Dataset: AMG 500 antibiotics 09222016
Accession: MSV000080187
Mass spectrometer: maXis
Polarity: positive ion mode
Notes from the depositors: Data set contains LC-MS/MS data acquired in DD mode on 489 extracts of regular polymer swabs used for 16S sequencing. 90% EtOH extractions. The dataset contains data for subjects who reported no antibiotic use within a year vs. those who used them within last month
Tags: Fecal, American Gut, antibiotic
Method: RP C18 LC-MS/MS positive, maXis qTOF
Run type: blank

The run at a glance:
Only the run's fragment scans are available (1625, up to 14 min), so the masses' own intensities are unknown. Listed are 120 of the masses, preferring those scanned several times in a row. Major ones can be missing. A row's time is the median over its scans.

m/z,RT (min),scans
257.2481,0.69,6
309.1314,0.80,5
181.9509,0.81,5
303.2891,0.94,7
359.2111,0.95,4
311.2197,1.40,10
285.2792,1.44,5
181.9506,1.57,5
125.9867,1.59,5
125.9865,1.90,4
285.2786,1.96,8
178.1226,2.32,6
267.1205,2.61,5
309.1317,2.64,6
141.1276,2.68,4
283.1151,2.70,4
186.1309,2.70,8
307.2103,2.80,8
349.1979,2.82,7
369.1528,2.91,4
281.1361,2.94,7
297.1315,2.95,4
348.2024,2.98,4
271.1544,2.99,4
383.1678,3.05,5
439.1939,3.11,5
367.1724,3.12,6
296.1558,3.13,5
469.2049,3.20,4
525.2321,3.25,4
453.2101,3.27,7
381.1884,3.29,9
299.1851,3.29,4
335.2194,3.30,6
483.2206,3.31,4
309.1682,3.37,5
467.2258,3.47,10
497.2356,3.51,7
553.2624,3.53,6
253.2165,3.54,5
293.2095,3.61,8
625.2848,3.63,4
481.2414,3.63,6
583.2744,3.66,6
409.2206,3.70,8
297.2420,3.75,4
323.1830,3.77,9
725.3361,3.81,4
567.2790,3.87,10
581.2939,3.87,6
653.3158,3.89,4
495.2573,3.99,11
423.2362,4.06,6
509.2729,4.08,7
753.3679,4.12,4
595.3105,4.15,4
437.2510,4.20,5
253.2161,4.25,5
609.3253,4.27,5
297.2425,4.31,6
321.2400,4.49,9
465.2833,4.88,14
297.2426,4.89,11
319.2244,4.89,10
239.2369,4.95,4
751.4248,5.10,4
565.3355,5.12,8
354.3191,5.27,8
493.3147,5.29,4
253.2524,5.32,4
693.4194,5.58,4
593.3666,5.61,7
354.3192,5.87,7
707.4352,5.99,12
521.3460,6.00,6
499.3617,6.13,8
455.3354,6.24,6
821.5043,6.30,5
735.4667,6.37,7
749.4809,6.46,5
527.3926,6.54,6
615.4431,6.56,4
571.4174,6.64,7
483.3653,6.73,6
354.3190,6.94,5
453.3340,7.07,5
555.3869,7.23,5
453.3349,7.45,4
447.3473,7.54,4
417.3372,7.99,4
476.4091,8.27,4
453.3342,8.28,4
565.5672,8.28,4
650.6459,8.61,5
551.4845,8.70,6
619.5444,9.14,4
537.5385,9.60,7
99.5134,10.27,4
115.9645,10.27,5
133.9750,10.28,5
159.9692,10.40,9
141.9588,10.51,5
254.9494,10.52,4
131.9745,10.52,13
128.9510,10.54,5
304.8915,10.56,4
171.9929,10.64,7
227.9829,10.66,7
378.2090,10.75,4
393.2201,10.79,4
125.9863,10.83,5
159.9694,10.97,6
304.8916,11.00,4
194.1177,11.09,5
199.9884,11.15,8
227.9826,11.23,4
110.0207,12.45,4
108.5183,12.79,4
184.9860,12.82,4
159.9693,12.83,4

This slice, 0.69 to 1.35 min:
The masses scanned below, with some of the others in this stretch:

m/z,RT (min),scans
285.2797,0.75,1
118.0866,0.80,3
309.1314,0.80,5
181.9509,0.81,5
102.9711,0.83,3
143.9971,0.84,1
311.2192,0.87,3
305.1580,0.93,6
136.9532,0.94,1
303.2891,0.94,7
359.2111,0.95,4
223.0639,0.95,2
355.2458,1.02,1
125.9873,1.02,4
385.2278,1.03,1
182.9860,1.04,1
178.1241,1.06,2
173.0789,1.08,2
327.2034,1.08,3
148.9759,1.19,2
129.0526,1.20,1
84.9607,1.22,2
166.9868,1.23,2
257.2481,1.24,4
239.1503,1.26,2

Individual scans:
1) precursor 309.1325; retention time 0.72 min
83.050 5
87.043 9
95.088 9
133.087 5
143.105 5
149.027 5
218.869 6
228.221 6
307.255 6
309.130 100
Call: Low-mass fragments fit 133.087 C6H13O3+, 87.043 C4H7O2+. No confident formula. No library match.

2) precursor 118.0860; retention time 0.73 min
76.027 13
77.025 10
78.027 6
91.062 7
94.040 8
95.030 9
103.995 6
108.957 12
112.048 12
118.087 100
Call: Best ion formula, uncertain: C5H12NO2+.

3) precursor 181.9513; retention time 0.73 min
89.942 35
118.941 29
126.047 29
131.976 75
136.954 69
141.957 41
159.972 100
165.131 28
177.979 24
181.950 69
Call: No confident formula. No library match.

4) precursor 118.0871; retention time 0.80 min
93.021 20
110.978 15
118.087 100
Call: Best ion formula, uncertain: C5H12NO2+. This scan alone may not settle the call.

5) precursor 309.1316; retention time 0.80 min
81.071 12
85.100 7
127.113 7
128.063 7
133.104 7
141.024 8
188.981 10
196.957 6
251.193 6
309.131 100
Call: Best ion formula, uncertain: C11H21N2O8+. This spectrum alone may not be enough to confirm it.

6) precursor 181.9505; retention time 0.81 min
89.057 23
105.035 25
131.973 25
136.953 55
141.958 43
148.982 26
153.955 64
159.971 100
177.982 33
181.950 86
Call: Losses from the precursor: CO to 153.955. No confident formula. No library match.

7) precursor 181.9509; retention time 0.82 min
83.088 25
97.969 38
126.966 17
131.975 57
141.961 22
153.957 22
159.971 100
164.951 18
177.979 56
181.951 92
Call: Losses from the precursor: CO to 153.957. No confident formula. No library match.

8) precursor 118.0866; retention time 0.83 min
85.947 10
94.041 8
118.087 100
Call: Best ion formula, uncertain: C5H12NO2+. This scan alone may not settle the call.

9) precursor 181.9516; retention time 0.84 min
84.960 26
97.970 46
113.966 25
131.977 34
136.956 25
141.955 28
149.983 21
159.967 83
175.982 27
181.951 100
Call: No confident formula. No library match.

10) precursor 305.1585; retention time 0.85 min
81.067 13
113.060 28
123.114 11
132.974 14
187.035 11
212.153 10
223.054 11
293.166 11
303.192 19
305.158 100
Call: Best ion formula, uncertain: C12H26NaO7+. This ion alone may not settle the call.

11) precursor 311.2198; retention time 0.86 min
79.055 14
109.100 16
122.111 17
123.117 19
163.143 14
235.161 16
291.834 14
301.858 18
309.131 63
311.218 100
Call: Low-mass fragments fit 163.143 C7H19N2O2+, 123.117 C9H15+, 79.055 C6H7+. No confident formula. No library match.

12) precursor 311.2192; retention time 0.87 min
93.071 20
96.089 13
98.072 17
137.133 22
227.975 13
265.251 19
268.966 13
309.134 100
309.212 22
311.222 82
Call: No confident formula. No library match.

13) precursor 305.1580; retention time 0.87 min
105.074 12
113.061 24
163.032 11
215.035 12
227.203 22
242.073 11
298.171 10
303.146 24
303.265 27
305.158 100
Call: Best ion formula, uncertain: C12H26NaO7+. This ion alone may not settle the call.

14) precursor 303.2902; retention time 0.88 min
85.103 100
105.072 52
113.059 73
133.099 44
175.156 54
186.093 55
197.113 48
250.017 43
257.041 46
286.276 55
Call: No confident formula. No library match.

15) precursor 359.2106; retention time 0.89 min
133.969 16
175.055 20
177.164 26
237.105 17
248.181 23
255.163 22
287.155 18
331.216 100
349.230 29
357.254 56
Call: Losses from the precursor: CO to 331.216. No confident formula. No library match.

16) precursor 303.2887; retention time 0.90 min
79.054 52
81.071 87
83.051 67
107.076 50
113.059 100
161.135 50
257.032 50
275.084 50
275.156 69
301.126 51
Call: Low-mass fragments fit 81.071 C6H9+, 79.054 C6H7+. No confident formula. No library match.

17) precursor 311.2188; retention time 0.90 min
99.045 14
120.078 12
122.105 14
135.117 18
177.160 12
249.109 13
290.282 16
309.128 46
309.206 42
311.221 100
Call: No confident formula. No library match.

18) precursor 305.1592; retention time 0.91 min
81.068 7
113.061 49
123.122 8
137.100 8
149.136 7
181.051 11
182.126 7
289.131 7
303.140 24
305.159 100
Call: No confident formula. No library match.

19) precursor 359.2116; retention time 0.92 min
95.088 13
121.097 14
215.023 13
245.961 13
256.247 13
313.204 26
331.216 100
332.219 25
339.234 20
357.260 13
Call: Best ion formula, uncertain: C24H27N2O+. Much of the strong signal is not assigned to this ion.

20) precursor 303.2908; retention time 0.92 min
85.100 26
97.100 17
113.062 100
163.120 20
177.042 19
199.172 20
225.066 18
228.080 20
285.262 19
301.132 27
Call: Low-mass fragments fit 97.100 C7H13+. No confident formula. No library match.

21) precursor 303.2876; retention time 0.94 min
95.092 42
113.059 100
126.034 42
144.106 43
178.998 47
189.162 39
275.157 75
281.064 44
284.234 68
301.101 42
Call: No confident formula. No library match.

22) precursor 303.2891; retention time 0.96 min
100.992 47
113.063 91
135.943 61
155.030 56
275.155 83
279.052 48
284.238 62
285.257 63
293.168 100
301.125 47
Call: No confident formula. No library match.

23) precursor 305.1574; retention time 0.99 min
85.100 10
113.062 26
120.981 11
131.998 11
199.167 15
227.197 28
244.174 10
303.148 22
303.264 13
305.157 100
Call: Ion formula C12H26NaO7+; adduct and structure open. This ion alone may not settle the call.

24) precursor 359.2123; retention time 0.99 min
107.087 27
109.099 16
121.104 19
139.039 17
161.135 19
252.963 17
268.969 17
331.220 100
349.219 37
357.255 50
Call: Low-mass fragments fit 139.039 C7H7O3+. No confident formula. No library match.

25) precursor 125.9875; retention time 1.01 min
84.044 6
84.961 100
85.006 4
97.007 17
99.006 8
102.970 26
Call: Reads as inorganic or metal-containing ion. (p = 0.80)

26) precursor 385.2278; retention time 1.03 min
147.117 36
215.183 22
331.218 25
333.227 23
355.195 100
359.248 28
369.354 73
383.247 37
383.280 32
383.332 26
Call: Low-mass fragments fit 147.117 C11H15+. No confident formula. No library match.

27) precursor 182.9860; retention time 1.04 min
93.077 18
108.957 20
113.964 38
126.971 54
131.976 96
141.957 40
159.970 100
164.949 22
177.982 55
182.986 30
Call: Reads as inorganic or metal-containing ion. This scan alone may not settle the call. (p = 0.66)

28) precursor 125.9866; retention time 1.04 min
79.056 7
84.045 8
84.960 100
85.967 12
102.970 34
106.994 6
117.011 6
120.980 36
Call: Likely calcium adduct ion: CaC3H4NO2+. (p = 0.65)

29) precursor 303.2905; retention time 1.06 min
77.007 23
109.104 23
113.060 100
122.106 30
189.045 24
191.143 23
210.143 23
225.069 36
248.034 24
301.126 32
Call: No confident formula. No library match.

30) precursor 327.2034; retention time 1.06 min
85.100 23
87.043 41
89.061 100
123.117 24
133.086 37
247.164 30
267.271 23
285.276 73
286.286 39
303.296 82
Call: Best ion formula, uncertain: C14H31O8+. This scan alone may not settle the call. Much of the strong signal is not assigned to this ion.

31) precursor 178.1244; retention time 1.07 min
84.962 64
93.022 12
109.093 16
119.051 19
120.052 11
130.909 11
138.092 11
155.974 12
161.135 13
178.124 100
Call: Losses from the precursor: C3H9N to 119.051. Low-mass fragments fit 138.092 C8H12NO+. No confident formula. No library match.

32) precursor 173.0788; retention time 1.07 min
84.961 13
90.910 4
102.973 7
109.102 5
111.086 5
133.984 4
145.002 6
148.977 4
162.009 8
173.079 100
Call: Best ion formula, uncertain: C6H14NaO4+. This ion alone may not settle the call.

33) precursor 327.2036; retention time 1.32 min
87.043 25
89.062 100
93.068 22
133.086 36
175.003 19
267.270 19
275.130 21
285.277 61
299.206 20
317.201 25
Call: Best ion formula, uncertain: C14H31O8+. This scan alone may not settle the call. Much of the strong signal is not assigned to this ion.

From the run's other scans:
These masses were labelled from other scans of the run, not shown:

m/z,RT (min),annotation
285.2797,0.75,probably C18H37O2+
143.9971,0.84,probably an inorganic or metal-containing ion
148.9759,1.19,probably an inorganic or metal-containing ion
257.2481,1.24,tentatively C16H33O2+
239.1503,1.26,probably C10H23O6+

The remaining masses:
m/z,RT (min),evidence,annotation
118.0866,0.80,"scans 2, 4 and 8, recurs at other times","tentatively C5H12NO2+ (perhaps background, or a peak's tail)"
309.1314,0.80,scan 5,tentatively C11H21N2O8+
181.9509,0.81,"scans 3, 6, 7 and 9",unknown
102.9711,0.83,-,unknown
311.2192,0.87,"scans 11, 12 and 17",unknown
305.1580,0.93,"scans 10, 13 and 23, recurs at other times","tentatively C12H26NaO7+ (perhaps background, or a peak's tail)"
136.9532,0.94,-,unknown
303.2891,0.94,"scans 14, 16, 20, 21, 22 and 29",unknown
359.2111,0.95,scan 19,tentatively C24H27N2O+ (the spectrum may be mixed)
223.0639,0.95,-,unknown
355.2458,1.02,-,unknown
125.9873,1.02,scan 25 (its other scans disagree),probably an inorganic or metal-containing ion
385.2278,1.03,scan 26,unknown
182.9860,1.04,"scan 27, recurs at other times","probably an inorganic or metal-containing ion (perhaps background, or a peak's tail)"
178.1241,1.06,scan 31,unknown
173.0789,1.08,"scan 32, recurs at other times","tentatively C6H14NaO4+ (perhaps background, or a peak's tail)"
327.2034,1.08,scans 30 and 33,tentatively C14H31O8+ (the spectrum may be mixed)
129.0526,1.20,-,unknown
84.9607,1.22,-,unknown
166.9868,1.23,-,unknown